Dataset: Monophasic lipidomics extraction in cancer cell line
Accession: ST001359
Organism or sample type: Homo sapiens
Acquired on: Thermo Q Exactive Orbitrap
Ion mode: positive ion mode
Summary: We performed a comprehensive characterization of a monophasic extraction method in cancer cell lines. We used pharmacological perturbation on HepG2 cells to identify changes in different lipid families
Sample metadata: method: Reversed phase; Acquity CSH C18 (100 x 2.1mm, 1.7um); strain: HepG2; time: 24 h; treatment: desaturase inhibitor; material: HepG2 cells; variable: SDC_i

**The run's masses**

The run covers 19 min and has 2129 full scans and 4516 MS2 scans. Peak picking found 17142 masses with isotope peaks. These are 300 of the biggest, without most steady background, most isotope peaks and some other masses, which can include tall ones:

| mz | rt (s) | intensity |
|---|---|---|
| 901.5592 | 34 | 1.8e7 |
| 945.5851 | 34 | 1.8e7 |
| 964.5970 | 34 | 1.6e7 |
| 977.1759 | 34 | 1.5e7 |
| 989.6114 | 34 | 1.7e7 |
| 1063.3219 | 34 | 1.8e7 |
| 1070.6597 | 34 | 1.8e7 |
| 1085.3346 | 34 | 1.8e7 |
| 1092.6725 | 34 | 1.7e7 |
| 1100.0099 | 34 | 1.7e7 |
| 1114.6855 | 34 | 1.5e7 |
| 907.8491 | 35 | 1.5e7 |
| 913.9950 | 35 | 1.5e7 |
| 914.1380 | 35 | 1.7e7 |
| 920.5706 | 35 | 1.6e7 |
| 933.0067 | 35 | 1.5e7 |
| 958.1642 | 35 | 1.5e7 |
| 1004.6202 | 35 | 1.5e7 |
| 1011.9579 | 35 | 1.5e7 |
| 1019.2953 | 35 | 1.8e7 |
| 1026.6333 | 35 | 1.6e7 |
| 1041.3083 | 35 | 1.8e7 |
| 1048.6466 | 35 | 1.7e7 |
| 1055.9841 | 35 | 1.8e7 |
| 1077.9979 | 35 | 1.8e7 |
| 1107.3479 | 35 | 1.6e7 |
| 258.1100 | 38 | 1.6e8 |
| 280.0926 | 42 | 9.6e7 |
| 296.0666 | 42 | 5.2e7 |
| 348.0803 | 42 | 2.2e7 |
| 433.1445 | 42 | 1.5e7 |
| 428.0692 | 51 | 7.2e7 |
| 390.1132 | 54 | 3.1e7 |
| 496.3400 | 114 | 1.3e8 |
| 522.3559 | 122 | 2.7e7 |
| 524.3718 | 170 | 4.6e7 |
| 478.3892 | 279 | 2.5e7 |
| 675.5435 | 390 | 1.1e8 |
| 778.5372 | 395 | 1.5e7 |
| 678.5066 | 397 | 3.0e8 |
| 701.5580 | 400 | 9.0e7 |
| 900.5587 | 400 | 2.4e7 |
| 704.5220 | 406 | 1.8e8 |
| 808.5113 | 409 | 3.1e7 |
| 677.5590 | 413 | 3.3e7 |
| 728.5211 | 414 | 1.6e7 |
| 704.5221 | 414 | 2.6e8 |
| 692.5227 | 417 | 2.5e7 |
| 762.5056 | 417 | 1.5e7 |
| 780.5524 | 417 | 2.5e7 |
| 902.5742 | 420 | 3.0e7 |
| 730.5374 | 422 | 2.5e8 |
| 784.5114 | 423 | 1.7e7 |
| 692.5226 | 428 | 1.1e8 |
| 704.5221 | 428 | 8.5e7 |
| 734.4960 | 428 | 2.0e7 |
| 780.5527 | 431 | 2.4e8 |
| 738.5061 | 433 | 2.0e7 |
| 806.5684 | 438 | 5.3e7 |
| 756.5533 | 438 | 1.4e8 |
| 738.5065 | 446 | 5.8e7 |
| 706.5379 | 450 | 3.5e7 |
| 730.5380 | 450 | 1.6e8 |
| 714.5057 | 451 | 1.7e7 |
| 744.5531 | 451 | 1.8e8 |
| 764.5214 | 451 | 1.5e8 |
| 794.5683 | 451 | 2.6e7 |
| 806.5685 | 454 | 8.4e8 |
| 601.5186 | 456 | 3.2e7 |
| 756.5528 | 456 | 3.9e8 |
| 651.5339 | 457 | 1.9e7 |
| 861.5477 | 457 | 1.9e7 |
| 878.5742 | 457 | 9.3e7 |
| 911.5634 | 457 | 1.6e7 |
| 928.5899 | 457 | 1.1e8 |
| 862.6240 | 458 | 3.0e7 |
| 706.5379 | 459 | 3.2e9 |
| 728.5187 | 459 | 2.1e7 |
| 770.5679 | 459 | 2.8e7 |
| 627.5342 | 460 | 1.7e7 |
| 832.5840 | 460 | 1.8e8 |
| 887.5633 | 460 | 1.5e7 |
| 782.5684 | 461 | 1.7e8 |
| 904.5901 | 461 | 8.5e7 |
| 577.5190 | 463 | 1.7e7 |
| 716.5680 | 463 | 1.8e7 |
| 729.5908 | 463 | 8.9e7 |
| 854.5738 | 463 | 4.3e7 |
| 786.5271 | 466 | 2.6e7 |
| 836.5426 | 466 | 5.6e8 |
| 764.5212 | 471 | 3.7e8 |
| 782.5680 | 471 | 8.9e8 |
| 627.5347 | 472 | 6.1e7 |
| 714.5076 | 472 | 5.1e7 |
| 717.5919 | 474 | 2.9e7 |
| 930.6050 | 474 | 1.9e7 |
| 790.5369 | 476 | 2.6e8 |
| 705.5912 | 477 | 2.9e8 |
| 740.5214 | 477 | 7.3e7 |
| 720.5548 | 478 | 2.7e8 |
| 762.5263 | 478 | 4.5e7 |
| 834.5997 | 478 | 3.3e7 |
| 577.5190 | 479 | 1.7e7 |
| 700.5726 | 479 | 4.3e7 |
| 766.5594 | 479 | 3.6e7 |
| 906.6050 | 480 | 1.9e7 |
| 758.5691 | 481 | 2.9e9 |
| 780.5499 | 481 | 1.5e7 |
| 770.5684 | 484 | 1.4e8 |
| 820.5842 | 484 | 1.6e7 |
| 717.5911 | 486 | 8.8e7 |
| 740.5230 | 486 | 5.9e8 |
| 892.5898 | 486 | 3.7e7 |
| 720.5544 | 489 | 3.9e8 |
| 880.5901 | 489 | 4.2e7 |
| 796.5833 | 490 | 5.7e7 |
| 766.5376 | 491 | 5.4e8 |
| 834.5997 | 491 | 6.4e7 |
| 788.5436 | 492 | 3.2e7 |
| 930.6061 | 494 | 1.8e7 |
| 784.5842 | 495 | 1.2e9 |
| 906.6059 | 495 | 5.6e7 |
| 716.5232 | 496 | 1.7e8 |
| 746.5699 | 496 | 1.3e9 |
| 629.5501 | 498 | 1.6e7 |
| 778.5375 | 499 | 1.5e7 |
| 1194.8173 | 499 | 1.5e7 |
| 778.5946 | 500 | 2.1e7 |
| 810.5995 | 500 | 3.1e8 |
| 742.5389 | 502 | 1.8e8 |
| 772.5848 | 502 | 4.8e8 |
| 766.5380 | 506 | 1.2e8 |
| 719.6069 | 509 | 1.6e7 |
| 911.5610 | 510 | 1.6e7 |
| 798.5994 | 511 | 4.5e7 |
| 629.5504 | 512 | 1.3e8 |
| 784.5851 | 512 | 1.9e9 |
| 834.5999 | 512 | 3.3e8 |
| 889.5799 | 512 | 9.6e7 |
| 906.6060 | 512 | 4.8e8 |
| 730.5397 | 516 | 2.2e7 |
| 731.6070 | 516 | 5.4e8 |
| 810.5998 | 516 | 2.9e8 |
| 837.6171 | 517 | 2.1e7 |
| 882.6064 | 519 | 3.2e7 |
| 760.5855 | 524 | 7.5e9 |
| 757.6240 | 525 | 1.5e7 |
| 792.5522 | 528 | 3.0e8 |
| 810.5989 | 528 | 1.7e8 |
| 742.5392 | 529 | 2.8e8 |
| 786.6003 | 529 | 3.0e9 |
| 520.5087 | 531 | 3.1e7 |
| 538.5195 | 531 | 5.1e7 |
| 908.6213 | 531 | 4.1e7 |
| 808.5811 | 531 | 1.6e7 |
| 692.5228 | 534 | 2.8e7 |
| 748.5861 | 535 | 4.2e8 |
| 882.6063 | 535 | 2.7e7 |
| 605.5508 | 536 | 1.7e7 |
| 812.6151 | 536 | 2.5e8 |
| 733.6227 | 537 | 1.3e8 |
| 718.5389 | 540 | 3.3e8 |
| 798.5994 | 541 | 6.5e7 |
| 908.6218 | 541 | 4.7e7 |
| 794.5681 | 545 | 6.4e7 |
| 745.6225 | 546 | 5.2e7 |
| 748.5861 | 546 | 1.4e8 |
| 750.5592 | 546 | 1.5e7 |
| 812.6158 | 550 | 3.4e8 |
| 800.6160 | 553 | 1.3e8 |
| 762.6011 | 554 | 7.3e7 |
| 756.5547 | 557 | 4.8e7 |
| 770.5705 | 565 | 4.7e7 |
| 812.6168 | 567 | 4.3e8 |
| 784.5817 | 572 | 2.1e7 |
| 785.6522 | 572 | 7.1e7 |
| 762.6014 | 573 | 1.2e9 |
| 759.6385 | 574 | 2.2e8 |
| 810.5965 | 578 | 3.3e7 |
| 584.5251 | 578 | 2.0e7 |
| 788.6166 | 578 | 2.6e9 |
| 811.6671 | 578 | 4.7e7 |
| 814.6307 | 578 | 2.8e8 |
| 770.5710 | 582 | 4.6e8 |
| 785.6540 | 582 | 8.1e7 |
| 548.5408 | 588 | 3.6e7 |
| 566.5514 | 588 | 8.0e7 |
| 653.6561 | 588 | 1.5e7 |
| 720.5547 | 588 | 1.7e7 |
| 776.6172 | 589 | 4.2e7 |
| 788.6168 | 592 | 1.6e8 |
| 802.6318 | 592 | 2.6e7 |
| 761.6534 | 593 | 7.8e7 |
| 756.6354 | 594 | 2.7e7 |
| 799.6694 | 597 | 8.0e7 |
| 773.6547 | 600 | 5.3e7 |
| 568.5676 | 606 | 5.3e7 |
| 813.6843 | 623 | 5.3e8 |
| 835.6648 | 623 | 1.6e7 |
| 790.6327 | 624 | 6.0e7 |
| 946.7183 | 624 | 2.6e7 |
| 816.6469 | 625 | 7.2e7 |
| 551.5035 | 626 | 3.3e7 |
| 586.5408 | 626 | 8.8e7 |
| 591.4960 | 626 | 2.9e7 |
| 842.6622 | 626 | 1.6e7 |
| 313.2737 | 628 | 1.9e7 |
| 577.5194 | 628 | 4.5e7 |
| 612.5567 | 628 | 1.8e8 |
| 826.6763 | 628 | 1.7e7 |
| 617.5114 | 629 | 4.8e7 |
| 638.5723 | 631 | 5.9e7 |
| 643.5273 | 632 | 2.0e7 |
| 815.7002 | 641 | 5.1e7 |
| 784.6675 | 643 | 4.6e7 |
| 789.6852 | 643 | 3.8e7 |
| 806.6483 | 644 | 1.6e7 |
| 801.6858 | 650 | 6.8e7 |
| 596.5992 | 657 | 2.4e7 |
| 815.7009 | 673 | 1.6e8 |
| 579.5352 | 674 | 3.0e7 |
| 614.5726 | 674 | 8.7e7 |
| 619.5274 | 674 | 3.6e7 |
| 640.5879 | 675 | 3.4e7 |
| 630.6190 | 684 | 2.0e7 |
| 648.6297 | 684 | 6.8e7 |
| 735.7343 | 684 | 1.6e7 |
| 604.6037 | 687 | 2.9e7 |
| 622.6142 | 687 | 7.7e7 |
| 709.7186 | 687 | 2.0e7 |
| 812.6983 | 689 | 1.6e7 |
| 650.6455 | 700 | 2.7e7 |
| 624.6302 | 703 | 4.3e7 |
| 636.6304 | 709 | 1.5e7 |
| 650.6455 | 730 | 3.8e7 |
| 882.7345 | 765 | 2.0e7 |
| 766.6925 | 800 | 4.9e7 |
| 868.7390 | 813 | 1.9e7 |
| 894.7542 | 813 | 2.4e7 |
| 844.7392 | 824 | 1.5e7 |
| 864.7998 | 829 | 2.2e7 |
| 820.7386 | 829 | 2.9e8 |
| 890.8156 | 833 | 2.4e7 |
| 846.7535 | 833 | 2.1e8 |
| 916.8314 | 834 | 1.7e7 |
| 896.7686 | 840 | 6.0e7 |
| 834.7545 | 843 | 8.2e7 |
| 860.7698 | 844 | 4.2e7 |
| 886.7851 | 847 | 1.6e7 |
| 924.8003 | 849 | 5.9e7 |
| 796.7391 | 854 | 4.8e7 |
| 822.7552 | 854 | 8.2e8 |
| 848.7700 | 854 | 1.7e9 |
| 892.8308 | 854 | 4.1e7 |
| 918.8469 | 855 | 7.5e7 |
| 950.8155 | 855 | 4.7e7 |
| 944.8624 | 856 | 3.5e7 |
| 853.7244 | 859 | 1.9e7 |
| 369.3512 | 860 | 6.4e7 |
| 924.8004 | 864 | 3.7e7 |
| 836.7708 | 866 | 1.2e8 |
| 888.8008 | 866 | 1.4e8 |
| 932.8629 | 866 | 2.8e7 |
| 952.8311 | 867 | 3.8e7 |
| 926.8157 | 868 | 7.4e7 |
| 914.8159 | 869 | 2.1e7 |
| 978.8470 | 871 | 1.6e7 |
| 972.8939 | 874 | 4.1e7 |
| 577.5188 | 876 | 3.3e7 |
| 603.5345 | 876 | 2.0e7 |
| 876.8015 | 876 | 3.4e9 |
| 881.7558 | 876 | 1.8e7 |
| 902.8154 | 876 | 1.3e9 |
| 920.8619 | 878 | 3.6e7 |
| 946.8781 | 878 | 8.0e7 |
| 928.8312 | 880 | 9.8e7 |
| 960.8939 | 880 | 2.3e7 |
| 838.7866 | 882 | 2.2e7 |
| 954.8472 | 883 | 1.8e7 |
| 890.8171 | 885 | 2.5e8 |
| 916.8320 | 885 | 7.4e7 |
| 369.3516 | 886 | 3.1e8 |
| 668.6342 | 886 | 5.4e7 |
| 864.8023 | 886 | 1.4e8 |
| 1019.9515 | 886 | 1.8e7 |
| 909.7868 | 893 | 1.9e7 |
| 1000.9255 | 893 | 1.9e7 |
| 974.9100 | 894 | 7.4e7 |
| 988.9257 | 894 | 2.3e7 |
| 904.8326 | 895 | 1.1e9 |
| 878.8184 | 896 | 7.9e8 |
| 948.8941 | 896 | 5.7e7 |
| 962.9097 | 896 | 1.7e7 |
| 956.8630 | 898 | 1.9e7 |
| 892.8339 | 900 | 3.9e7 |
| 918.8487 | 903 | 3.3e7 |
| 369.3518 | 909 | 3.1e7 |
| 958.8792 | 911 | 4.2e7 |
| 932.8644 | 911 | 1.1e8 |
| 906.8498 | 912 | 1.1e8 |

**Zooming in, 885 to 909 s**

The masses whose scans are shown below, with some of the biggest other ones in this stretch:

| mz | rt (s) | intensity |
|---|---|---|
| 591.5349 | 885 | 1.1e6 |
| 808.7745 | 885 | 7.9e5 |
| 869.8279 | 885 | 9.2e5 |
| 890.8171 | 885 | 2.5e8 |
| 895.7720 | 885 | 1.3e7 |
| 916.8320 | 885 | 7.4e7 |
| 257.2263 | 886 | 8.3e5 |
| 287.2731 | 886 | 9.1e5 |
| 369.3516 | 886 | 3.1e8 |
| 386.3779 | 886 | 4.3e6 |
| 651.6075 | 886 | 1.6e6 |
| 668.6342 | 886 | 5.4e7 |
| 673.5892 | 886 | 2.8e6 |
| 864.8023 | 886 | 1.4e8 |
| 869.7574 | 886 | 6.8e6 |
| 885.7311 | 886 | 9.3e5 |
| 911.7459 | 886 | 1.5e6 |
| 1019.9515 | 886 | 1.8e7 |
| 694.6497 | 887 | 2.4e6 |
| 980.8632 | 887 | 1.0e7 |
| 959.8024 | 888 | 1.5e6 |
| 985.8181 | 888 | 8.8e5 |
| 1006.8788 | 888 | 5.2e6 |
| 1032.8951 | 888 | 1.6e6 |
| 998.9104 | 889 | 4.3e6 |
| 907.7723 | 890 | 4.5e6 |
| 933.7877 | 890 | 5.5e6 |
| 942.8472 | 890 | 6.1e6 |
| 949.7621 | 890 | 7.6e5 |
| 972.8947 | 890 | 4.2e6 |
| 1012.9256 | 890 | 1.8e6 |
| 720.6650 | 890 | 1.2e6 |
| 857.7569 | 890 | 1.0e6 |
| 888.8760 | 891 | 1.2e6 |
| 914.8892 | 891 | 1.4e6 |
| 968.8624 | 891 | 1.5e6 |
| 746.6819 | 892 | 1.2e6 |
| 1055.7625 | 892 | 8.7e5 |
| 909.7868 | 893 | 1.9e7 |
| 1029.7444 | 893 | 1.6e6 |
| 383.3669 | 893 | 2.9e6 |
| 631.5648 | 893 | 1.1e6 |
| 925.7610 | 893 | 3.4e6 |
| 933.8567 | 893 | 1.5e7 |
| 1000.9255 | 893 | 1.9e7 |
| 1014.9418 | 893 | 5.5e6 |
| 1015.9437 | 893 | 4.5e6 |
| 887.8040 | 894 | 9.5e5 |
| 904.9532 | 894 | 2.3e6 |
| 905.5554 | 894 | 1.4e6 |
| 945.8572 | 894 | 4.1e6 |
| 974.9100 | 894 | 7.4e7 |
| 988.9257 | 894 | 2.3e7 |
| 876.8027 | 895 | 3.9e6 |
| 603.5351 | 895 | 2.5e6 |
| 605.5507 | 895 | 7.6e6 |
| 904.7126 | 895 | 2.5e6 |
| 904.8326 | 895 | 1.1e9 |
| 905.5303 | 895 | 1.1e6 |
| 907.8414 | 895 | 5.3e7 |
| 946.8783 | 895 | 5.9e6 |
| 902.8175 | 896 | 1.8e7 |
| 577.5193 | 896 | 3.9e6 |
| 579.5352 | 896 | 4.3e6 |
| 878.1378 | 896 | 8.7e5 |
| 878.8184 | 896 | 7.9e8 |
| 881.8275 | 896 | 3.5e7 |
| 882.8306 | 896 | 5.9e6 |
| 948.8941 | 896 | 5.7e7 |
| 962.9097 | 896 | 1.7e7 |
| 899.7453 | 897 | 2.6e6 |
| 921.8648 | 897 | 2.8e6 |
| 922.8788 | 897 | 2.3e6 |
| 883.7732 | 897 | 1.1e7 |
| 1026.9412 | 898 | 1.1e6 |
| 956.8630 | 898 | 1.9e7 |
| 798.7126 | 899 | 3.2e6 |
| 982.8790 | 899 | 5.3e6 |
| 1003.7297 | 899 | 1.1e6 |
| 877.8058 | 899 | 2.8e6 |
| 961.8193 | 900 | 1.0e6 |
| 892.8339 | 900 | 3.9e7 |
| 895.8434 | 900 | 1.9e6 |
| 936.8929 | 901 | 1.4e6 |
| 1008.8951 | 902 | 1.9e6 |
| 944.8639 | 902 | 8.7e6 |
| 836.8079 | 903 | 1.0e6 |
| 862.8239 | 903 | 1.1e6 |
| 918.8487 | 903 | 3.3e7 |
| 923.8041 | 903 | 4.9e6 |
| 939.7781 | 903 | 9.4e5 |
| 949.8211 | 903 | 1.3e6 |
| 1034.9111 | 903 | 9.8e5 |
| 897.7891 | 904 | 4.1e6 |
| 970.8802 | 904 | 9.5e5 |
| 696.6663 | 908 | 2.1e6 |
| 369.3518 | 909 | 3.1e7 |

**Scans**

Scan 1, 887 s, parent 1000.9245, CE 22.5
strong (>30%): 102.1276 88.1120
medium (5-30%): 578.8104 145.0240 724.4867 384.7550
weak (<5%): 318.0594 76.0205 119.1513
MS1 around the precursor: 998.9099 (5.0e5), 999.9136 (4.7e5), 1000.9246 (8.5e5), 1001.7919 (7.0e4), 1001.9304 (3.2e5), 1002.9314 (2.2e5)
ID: Small ions: 102.1276 C6H16N+, 88.1120 C5H14N+.

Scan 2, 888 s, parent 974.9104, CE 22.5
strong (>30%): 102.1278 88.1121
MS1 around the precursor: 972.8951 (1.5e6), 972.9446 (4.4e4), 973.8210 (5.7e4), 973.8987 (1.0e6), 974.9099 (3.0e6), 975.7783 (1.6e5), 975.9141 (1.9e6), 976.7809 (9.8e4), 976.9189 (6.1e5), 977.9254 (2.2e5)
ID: Small ions: 102.1278 C6H16N+, 88.1121 C5H14N+.

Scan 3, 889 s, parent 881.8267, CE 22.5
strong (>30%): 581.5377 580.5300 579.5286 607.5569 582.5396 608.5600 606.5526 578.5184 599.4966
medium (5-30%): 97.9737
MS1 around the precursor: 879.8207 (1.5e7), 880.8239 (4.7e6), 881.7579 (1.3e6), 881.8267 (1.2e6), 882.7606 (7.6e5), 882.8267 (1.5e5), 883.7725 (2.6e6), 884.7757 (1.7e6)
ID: Composition C54H109N2O6+; not identified further. Another ion of the same compound would help confirm this.
Fragment ions: 608.5600: C38H74NO4+; 599.4966: C34H67N2O6+; 580.5300: C36H70NO4+

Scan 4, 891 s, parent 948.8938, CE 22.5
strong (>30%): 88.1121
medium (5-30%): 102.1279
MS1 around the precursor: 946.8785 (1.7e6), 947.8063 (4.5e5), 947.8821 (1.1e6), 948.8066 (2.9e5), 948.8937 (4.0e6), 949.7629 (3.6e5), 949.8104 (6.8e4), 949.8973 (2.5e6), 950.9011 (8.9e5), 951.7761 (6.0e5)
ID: Best ion formula, uncertain: C60H118NO6+. A better scan would help confirm this.

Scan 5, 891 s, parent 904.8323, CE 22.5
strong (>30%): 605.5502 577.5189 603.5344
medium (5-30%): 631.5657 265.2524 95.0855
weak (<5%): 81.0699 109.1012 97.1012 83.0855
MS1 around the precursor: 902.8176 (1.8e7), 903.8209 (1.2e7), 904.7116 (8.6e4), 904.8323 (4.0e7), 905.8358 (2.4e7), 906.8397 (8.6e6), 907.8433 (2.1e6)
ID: Lipid: TG 54:2 (C57H106O6, [M+NH4]+).
Fragment ions: 631.5657: C41H75O4+; 605.5502: C39H73O4+; 603.5344: C39H71O4+; 577.5189: C37H69O4+; 265.2524: C18H33O+; 109.1012: C8H13+; 97.1012: C7H13+; 95.0855: C7H11+; 81.0699: C6H9+

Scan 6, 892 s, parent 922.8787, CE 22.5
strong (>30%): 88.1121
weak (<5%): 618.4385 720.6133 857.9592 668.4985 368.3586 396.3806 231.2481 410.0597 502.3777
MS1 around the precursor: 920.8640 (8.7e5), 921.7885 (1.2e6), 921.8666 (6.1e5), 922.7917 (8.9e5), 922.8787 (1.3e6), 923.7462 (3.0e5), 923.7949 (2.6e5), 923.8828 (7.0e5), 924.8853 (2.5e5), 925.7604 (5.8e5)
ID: Best ion formula, uncertain: C58H116NO6+. Likely class: Glycerolipids.

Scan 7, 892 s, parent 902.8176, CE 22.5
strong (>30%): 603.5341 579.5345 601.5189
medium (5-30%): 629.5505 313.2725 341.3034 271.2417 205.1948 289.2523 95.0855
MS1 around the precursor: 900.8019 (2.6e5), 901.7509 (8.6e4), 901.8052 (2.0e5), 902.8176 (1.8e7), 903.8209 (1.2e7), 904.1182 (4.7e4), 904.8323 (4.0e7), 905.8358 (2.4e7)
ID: [M+NH4]+ of TG 54:3, C57H104O6 (rule-based lipid annotation).
Fragment ions: 629.5505: C41H73O4+; 603.5341: C39H71O4+; 601.5189: C39H69O4+; 579.5345: C37H71O4+; 341.3034: C21H41O3+; 313.2725: C19H37O3+; 289.2523: C20H33O+; 271.2417: C20H31+; 205.1948: C15H25+; 95.0855: C7H11+

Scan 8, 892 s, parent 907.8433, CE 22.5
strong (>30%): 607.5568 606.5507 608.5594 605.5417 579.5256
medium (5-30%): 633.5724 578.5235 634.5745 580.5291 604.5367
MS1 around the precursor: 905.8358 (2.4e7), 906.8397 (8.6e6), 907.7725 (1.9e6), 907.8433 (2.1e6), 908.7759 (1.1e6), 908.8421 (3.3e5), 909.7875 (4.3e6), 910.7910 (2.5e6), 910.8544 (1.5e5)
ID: Composition C56H111N2O6+; not identified further. Another ion of the same compound would help confirm this.
Fragment ions: 634.5745: C40H76NO4+; 633.5724: C40H75NO4+•; 608.5594: C38H74NO4+; 580.5291: C36H70NO4+

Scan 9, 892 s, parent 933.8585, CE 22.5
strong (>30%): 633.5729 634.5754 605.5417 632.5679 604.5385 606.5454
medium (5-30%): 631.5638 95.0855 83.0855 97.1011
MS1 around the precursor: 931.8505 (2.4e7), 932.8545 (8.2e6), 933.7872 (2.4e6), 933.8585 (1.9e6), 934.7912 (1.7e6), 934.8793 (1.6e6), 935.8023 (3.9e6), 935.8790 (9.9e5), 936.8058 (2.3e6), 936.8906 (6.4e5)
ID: Composition C58H113N2O6+; not identified further. Another ion of the same compound would help confirm this. The spectrum may be mixed.
Fragment ions: 634.5754: C40H76NO4+; 606.5454: C38H72NO4+; 97.1011: C7H13+; 95.0855: C7H11+; 83.0855: C6H11+

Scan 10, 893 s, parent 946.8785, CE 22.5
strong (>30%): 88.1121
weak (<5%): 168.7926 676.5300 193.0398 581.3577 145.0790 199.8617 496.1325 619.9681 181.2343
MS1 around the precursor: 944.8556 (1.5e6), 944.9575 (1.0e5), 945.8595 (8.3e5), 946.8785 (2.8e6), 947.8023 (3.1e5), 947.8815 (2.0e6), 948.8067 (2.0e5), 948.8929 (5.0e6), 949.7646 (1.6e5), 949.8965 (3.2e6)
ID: Best ion formula, uncertain: C60H116NO6+.

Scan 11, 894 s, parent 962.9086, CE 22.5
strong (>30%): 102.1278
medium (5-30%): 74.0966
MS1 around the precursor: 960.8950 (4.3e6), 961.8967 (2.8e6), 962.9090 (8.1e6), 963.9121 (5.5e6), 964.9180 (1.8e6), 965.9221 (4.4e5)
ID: Best ion formula, uncertain: C61H120NO6+. A better scan would help confirm this.

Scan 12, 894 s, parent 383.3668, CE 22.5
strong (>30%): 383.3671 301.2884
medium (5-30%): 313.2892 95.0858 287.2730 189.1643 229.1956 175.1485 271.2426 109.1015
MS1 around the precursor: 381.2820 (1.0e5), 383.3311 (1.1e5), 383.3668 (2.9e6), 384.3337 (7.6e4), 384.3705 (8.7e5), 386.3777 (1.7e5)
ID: Composition C28H47+; not identified further.
Fragment ions: 383.3671: C28H47+ precursor; 313.2892: C23H37+ (C5H10 lost); 301.2884: C22H37+ (C6H10 lost); 287.2730: C21H35+ (C7H12 lost); 271.2426: C20H31+; 229.1956: C17H25+; 189.1643: C14H21+; 175.1485: C13H19+; 109.1015: C8H13+; 95.0858: C7H11+

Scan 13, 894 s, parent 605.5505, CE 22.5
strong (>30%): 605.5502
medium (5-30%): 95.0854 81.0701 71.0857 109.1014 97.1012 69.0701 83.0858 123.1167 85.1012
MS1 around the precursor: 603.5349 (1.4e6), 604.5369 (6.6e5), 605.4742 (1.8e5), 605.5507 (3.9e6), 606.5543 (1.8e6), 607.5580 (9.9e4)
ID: Comes out with scan 5, whose fragments include this mass, so it may be a piece broken off in the ion source. From this scan alone: Likely formula C39H74O5 ([M+H-H2O]+, ion C39H73O4+). Likely class: Glycerolipids.
Fragment ions: 605.5502: C39H73O4+ precursor; 123.1167: C9H15+; 109.1014: C8H13+; 97.1012: C7H13+; 95.0854: C7H11+; 85.1012: C6H13+; 83.0858: C6H11+; 81.0701: C6H9+; 71.0857: C5H11+; 69.0701: C5H9+

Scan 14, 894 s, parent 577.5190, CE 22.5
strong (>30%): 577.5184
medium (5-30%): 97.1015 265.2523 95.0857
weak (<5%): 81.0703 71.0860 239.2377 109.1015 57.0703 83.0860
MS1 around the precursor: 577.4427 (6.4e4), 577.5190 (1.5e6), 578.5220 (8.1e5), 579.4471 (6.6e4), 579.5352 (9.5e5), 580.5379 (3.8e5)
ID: Composition C37H69O4+; not identified further.
Fragment ions: 577.5184: C37H69O4+ precursor; 265.2523: C18H33O+; 239.2377: C16H31O+; 109.1015: C8H13+; 97.1015: C7H13+; 95.0857: C7H11+; 83.0860: C6H11+; 81.0703: C6H9+; 71.0860: C5H11+; 57.0703: C4H9+

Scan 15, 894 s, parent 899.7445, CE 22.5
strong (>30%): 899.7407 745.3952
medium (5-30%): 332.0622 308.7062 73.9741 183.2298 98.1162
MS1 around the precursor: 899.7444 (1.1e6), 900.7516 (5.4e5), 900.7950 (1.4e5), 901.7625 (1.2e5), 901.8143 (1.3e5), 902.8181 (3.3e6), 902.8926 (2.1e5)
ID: Composition C55H104KO6+; not identified further. Another ion of the same compound would help confirm this.

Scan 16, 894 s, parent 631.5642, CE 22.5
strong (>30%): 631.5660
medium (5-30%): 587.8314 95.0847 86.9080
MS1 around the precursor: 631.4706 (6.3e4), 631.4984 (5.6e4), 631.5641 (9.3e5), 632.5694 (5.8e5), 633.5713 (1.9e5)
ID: Best ion formula, uncertain: C41H75O4+. A better scan would help confirm this.

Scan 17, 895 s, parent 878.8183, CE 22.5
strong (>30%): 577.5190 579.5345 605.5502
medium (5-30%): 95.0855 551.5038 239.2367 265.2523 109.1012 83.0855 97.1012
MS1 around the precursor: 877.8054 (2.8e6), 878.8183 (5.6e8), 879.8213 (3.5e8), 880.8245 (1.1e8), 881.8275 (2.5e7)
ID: Comes out with scan 15, and together they fit one molecule, C55H104O6, as [M+K]+ there and [M+NH4]+ here. Level 3: TG 52:1 | C55H104O6 | [M+NH4]+.
Fragment ions: 605.5502: C39H73O4+; 579.5345: C37H71O4+; 577.5190: C37H69O4+; 551.5038: C35H67O4+; 265.2523: C18H33O+; 239.2367: C16H31O+; 109.1012: C8H13+; 97.1012: C7H13+; 95.0855: C7H11+; 83.0855: C6H11+

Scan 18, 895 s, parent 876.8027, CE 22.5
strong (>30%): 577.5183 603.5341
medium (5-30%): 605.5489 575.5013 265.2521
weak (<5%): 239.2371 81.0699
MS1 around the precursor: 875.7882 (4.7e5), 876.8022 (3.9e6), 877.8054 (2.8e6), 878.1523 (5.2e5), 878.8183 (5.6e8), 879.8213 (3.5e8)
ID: [M+NH4]+ of TG 52:2, C55H102O6 (rule-based lipid annotation).
Fragment ions: 605.5489: C39H73O4+; 603.5341: C39H71O4+; 577.5183: C37H69O4+; 575.5013: C37H67O4+; 265.2521: C18H33O+

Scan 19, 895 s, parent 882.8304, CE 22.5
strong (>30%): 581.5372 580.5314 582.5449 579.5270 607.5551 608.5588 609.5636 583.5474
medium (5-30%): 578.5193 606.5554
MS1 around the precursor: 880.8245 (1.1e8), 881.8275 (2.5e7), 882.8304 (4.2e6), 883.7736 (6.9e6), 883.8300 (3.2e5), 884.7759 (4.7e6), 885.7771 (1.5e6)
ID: No annotation.

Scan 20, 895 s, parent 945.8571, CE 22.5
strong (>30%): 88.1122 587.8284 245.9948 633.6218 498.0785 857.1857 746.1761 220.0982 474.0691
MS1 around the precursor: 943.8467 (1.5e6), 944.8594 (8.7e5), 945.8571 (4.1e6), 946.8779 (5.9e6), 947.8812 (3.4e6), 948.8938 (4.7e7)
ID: Best ion formula, uncertain: C59H113N2O6+. Another ion of the same compound would help confirm this.

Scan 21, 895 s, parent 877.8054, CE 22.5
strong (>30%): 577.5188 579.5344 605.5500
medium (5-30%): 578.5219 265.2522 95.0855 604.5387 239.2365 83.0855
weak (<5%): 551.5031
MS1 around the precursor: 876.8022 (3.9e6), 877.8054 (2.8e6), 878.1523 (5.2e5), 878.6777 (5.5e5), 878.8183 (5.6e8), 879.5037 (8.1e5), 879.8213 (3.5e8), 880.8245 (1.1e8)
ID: Best ion formula, uncertain: C55H106NO6+.

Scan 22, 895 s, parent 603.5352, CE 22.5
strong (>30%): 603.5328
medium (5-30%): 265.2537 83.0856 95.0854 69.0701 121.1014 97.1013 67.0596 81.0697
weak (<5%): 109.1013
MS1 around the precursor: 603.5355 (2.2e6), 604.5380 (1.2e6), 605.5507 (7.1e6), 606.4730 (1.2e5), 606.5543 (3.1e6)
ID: Composition C39H71O4+; not identified further. Likely class: Glycerolipids.
Fragment ions: 603.5328: C39H71O4+ precursor; 265.2537: C18H33O+; 121.1014: C9H13+; 109.1013: C8H13+; 97.1013: C7H13+; 95.0854: C7H11+; 83.0856: C6H11+; 81.0697: C6H9+; 69.0701: C5H9+

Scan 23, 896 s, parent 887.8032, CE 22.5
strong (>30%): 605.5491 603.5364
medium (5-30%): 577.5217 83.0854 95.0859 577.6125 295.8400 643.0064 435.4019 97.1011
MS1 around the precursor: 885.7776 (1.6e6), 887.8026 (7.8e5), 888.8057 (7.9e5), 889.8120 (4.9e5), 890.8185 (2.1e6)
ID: Elutes with scan 5, and the two masses fit one molecule, C57H106O6, as [M+NH4]+ there and [M+H]+ here. Without that clue: Small ions: 97.1011 C7H13+, 95.0859 C7H11+, 83.0854 C6H11+.

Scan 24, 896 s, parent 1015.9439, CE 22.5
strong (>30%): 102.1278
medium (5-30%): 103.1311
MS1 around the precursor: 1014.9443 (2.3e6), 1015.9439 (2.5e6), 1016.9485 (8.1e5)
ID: Best ion formula, uncertain: C65H124NO6+. What was isolated is the M+1 isotope of that ion.

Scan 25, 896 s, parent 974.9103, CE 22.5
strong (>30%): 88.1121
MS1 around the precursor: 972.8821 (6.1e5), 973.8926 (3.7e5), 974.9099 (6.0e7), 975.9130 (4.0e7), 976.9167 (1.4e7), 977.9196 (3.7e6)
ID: Best ion formula, uncertain: C62H120NO6+. A better scan would help confirm this.

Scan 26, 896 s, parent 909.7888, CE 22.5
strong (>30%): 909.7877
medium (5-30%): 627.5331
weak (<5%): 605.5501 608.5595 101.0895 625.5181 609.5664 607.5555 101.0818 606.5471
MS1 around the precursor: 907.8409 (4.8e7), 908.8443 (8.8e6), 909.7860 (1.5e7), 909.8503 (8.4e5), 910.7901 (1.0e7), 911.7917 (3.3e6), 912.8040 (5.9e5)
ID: Likely formula C57H106O6 ([M+Na]+, ion C57H106NaO6+). Likely class: Glycerolipids.
Fragment ions: 909.7877: C57H106NaO6+ precursor; 625.5181: C39H70NaO4+

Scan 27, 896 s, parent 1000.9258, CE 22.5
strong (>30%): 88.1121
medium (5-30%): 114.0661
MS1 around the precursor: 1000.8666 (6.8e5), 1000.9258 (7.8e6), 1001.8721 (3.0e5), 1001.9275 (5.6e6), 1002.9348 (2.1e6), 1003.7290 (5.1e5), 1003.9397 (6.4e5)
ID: Best ion formula, uncertain: C64H122NO6+. A better scan would help confirm this.

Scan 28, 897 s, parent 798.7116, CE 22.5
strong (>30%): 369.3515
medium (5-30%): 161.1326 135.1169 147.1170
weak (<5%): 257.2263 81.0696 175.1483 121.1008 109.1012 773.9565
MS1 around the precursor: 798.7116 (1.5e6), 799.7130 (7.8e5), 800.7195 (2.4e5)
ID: Likely the lipid CE 28:6 (C55H88O2, [M+NH4]+).
Fragment ions: 369.3515: C27H45+; 161.1326: C12H17+; 147.1170: C11H15+; 135.1169: C10H15+

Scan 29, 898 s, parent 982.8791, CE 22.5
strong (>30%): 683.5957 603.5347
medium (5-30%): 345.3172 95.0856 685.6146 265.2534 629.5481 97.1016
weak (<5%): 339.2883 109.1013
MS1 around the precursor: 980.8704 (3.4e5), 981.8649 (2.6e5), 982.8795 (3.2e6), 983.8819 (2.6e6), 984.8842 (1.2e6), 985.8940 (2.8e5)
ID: Lipid: TG 60:5 (C63H112O6, [M+NH4]+).
Fragment ions: 685.6146: C45H81O4+; 683.5957: C45H79O4+; 629.5481: C41H73O4+; 603.5347: C39H71O4+; 339.2883: C21H39O3+; 265.2534: C18H33O+; 109.1013: C8H13+; 97.1016: C7H13+; 95.0856: C7H11+

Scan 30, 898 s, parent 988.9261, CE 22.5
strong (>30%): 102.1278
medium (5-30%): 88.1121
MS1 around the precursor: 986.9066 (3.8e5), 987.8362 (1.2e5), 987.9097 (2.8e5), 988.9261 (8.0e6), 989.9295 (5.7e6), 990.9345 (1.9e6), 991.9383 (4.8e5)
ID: Best ion formula, uncertain: C63H122NO6+. A better scan would help confirm this.

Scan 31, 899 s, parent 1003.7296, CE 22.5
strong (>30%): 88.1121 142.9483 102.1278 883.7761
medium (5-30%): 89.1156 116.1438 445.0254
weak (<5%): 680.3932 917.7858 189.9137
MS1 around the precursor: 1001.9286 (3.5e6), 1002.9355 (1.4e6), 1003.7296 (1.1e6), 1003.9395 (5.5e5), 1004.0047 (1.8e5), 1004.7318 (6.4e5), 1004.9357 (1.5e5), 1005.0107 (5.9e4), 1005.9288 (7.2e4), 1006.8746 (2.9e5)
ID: Small ions: 116.1438 C7H18N+, 102.1278 C6H16N+, 88.1121 C5H14N+.

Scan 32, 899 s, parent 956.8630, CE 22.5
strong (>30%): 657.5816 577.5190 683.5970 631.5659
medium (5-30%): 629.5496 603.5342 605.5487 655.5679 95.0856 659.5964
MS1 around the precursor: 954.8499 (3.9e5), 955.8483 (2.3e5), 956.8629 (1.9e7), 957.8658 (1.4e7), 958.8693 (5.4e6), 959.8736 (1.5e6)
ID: Level 3: TG 58:4 | C61H110O6 | [M+NH4]+. Only the total of carbons and double bonds is known.
Fragment ions: 683.5970: C45H79O4+; 659.5964: C43H79O4+; 657.5816: C43H77O4+; 655.5679: C43H75O4+; 631.5659: C41H75O4+; 629.5496: C41H73O4+; 605.5487: C39H73O4+; 603.5342: C39H71O4+; 577.5190: C37H69O4+; 95.0856: C7H11+

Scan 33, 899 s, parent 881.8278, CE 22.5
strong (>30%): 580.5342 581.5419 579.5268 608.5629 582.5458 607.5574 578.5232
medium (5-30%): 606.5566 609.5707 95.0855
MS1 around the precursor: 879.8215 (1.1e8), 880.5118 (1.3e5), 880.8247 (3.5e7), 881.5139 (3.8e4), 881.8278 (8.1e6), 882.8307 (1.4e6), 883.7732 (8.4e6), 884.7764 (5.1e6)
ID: Composition C54H109N2O6+; not identified further. Another ion of the same compound would help confirm this.

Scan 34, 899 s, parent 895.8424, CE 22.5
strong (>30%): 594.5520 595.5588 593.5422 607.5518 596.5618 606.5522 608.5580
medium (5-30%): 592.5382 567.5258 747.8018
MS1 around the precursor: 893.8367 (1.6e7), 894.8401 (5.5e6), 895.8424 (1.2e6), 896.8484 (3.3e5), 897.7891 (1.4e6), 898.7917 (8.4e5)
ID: Composition C55H111N2O6+; not identified further. Another ion of the same compound would help confirm this.

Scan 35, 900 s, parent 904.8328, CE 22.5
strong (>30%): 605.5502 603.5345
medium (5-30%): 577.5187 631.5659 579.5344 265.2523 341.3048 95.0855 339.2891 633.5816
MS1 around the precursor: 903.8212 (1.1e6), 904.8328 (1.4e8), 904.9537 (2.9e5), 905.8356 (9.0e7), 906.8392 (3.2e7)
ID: Comes out with scan 26, and the two masses fit one molecule, C57H106O6, as [M+Na]+ there and [M+NH4]+ here. Level 3: TG 54:2 | C57H106O6 | [M+NH4]+. Sum composition; the individual chains are not resolved.
Fragment ions: 633.5816: C41H77O4+; 631.5659: C41H75O4+; 605.5502: C39H73O4+; 603.5345: C39H71O4+; 579.5344: C37H71O4+; 577.5187: C37H69O4+; 341.3048: C21H41O3+; 339.2891: C21H39O3+; 265.2523: C18H33O+; 95.0855: C7H11+

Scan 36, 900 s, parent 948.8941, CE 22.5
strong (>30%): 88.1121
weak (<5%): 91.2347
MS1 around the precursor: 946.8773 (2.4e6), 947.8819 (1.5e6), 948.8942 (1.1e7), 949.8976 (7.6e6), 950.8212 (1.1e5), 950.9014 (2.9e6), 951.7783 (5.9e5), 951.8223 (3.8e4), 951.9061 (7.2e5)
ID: Best ion formula, uncertain: C60H118NO6+.

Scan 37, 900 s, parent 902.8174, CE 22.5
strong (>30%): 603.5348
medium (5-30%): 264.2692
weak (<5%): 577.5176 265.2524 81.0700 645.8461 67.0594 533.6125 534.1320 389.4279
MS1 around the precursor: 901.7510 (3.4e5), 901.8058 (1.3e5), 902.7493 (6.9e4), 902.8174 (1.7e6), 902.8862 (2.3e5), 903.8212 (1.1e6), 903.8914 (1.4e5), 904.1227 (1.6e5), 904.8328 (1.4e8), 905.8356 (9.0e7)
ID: Level 3: TG 54:3 | C57H104O6 | [M+NH4]+. Only the total of carbons and double bonds is known.
Fragment ions: 603.5348: C39H71O4+; 577.5176: C37H69O4+; 264.2692: C18H34N+

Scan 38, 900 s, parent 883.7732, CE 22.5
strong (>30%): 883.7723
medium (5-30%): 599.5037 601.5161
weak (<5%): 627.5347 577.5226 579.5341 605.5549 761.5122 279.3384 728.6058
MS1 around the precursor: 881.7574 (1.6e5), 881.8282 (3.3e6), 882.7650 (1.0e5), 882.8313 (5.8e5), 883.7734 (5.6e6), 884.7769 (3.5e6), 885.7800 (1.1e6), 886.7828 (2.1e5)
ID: Elutes with scan 17, and the two masses fit one molecule, C55H104O6, as [M+NH4]+ there and [M+Na]+ here. The ion is then C55H104NaO6+.
Fragment ions: 883.7723: C55H104NaO6+ precursor; 627.5347: C39H72NaO4+; 599.5037: C37H68NaO4+

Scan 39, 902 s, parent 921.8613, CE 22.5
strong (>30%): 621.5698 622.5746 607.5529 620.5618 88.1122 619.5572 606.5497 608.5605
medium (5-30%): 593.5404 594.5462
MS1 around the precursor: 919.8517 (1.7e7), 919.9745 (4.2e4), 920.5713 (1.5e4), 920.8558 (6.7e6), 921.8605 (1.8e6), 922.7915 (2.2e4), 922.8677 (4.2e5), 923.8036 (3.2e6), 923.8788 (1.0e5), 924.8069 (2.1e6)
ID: Composition C57H113N2O6+; not identified further. Another ion of the same compound would help confirm this.
Fragment ions: 622.5746: C39H76NO4+; 620.5618: C39H74NO4+; 608.5605: C38H74NO4+; 594.5462: C37H72NO4+; 88.1122: C5H14N+

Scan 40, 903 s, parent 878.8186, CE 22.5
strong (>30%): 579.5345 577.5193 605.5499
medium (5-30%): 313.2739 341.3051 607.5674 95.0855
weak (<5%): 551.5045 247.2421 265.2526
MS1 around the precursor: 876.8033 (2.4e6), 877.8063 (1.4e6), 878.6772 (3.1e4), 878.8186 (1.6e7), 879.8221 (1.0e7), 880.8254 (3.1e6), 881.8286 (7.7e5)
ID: Comes out with scan 15, and the two masses fit one molecule, C55H104O6, as [M+K]+ there and [M+NH4]+ here. triacylglycerol; TG 52:1; C55H104O6; [M+NH4]+.
Fragment ions: 607.5674: C39H75O4+; 605.5499: C39H73O4+; 579.5345: C37H71O4+; 577.5193: C37H69O4+; 551.5045: C35H67O4+; 341.3051: C21H41O3+; 313.2739: C19H37O3+; 265.2526: C18H33O+; 247.2421: C18H31+; 95.0855: C7H11+

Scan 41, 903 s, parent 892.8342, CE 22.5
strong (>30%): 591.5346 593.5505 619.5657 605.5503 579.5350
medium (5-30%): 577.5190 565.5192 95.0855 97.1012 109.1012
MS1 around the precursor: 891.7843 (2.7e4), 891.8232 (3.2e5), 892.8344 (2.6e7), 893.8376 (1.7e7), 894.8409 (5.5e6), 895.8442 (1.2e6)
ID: [M+NH4]+ of TG 53:1, C56H106O6 (rule-based lipid annotation). Only the total of carbons and double bonds is known.
Fragment ions: 619.5657: C40H75O4+; 605.5503: C39H73O4+; 593.5505: C38H73O4+; 591.5346: C38H71O4+; 579.5350: C37H71O4+; 577.5190: C37H69O4+; 565.5192: C36H69O4+; 109.1012: C8H13+; 97.1012: C7H13+; 95.0855: C7H11+

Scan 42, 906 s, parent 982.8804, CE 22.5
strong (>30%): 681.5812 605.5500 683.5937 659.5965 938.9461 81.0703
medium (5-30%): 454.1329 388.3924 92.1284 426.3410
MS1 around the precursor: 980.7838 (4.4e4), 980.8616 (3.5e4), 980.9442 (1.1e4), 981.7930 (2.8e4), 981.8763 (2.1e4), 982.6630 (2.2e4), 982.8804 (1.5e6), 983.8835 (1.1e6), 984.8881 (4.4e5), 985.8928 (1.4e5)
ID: Composition C63H116NO6+; not identified further. Likely class: Glycerolipids.
Fragment ions: 683.5937: C45H79O4+; 681.5812: C45H77O4+; 659.5965: C43H79O4+; 605.5500: C39H73O4+; 388.3924: C27H50N+; 81.0703: C6H9+

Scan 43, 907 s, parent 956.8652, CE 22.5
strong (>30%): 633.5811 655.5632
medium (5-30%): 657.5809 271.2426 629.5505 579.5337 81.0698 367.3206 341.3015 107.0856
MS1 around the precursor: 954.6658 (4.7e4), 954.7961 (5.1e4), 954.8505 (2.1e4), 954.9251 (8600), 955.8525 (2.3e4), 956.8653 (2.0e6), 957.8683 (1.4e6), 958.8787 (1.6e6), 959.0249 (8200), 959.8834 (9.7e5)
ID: triacylglycerol; TG 58:4; C61H110O6; [M+NH4]+. Only the total of carbons and double bonds is known.
Fragment ions: 657.5809: C43H77O4+; 655.5632: C43H75O4+; 633.5811: C41H77O4+; 629.5505: C41H73O4+; 579.5337: C37H71O4+; 367.3206: C23H43O3+; 271.2426: C20H31+; 107.0856: C8H11+; 81.0698: C6H9+

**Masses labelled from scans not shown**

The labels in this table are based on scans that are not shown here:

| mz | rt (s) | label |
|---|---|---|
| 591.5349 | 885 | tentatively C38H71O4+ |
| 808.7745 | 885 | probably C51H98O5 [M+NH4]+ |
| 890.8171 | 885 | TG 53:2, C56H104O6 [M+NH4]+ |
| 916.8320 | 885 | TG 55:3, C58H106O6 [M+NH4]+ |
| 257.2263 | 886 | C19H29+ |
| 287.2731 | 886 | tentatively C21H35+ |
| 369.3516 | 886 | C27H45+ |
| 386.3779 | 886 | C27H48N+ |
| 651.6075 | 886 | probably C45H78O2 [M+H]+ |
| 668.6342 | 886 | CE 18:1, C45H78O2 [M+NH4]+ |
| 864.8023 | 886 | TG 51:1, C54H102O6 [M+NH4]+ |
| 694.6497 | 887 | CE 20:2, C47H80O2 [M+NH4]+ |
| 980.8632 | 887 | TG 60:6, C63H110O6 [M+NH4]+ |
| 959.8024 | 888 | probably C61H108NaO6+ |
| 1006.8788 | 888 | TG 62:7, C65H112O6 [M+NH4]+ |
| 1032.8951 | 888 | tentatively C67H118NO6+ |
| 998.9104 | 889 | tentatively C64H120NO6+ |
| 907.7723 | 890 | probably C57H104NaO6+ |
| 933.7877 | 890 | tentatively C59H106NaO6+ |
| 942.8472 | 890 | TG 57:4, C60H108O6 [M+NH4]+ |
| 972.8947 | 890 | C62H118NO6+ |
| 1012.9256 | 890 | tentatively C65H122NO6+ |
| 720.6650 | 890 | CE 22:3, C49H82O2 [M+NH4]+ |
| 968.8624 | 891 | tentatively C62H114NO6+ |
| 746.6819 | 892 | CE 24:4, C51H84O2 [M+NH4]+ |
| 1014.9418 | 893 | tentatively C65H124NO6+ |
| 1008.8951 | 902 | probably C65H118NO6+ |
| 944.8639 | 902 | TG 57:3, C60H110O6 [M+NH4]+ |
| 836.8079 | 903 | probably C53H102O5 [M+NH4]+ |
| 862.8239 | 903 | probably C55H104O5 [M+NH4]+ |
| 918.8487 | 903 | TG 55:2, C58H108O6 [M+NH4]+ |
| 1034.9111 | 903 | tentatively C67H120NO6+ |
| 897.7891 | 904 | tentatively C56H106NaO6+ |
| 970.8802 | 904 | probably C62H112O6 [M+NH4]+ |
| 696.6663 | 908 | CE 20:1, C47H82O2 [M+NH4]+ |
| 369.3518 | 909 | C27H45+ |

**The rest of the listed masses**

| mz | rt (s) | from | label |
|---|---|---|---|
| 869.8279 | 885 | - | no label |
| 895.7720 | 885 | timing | probably [M+Na]+ of the molecule that gives 890.8171 (TG 53:2) |
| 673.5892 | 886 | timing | probably [M+Na]+ of the molecule that gives 668.6342 (CE 18:1) |
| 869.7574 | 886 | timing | probably [M+Na]+ of the molecule that gives 864.8023 (TG 51:1) |
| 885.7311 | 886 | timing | probably [M+K]+ of the molecule that gives 864.8023 (TG 51:1) |
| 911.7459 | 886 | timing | probably [M+K]+ of the molecule that gives 890.8171 (TG 53:2) |
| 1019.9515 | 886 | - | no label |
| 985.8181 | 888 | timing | probably [M+Na]+ of the molecule that gives 980.8632 (TG 60:6) |
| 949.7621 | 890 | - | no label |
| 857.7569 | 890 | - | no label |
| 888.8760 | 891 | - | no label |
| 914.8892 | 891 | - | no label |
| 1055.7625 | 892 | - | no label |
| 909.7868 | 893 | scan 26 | probably C57H106O6 [M+Na]+ |
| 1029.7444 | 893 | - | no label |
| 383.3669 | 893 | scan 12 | C28H47+ |
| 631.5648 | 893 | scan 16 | tentatively C41H75O4+ |
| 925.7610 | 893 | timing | probably [M+K]+ of the molecule that gives 909.7868 (C57H106O6) |
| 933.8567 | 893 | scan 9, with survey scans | probably an isotope peak of 930.8469, and not the ion that its scan alone suggests |
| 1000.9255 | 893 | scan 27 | tentatively C64H122NO6+ |
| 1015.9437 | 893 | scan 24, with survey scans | probably an isotope peak of 1014.9418 |
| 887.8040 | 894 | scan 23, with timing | probably [M+H]+ of the molecule that gives 904.8326 (TG 54:2) |
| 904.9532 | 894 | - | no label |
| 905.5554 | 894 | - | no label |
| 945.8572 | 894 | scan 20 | tentatively C59H113N2O6+ |
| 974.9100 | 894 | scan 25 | tentatively C62H120NO6+ |
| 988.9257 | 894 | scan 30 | tentatively C63H122NO6+ |
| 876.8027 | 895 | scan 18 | TG 52:2, C55H102O6 [M+NH4]+ |
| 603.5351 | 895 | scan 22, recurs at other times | C39H71O4+ (perhaps background, or a peak's tail) |
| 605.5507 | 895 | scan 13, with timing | C39H73O4+, probably an in-source fragment of the molecule that gives 904.8326 (TG 54:2) |
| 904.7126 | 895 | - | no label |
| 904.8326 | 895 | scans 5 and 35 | TG 54:2, C57H106O6 [M+NH4]+ |
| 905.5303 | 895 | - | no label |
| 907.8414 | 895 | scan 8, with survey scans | probably an isotope peak of 904.8326, and not the ion that its scan alone suggests |
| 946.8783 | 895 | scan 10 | tentatively C60H116NO6+ |
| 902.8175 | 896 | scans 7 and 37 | TG 54:3, C57H104O6 [M+NH4]+ |
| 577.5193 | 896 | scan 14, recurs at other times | C37H69O4+ (perhaps background, or a peak's tail) |
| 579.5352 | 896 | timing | probably an in-source fragment of the molecule that gives 878.8184 (TG 52:1) |
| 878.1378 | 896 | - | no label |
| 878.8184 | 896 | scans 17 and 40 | TG 52:1, C55H104O6 [M+NH4]+ |
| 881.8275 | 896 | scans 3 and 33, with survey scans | probably an isotope peak of 878.8184, and not the ion that its scan alone suggests |
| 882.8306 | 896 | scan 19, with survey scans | probably an isotope peak of 878.8184 |
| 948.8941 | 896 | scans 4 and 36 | tentatively C60H118NO6+ |
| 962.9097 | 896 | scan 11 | tentatively C61H120NO6+ |
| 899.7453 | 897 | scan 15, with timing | probably [M+K]+ of the molecule that gives 878.8184 (TG 52:1) |
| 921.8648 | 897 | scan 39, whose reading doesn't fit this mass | no label |
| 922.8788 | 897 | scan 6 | tentatively C58H116NO6+ |
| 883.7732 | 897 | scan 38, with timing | probably [M+Na]+ of the molecule that gives 878.8184 (TG 52:1) |
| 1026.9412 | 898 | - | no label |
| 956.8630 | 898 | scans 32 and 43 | TG 58:4, C61H110O6 [M+NH4]+ |
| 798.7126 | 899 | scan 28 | likely CE 28:6, C55H88O2 [M+NH4]+ |
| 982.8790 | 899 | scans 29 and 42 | TG 60:5, C63H112O6 [M+NH4]+ |
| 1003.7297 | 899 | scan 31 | no label |
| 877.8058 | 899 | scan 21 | perhaps an isotope peak of C55H106NO6+ |
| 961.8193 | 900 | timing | probably [M+Na]+ of the molecule that gives 956.8630 (TG 58:4) |
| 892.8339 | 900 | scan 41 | TG 53:1, C56H106O6 [M+NH4]+ |
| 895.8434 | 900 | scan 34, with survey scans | probably an isotope peak of 892.8339, and not the ion that its scan alone suggests |
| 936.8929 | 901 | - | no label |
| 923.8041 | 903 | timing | probably [M+Na]+ of the molecule that gives 918.8487 (TG 55:2) |
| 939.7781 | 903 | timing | probably [M+K]+ of the molecule that gives 918.8487 (TG 55:2) |
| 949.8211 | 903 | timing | probably [M+Na]+ of the molecule that gives 944.8639 (TG 57:3) |

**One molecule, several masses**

- At 885 s, 3 masses probably come from one molecule, TG 53:2 (C56H104O6): 890.8171 [M+NH4]+, 895.7720 [M+Na]+ and 911.7459 [M+K]+.
- At 886 s, 3 masses probably come from one molecule, TG 51:1 (C54H102O6): 864.8023 [M+NH4]+, 869.7574 [M+Na]+ and 885.7311 [M+K]+.
- At 886 s, 2 masses probably come from one molecule, CE 18:1 (C45H78O2): 668.6342 [M+NH4]+ and 673.5892 [M+Na]+.
- At 887 s, 2 masses probably come from one molecule, TG 60:6 (C63H110O6): 980.8632 [M+NH4]+ and 985.8181 [M+Na]+.
- At 893 s, 2 masses probably come from one molecule, C57H106O6: 909.7868 [M+Na]+ and 925.7610 [M+K]+.
- At 895 s, 3 masses probably come from one molecule, TG 54:2 (C57H106O6): 904.8326 [M+NH4]+, 887.8040 [M+H]+ and 605.5507 fragment.
- At 896 s, 4 masses probably come from one molecule, TG 52:1 (C55H104O6): 878.8184 [M+NH4]+, 883.7732 [M+Na]+, 899.7453 [M+K]+ and 579.5352 fragment.
- At 898 s, 2 masses probably come from one molecule, TG 58:4 (C61H110O6): 956.8630 [M+NH4]+ and 961.8193 [M+Na]+.
- At 902 s, 2 masses probably come from one molecule, TG 57:3 (C60H110O6): 944.8639 [M+NH4]+ and 949.8211 [M+Na]+.
- At 903 s, 3 masses probably come from one molecule, TG 55:2 (C58H108O6): 918.8487 [M+NH4]+, 923.8041 [M+Na]+ and 939.7781 [M+K]+.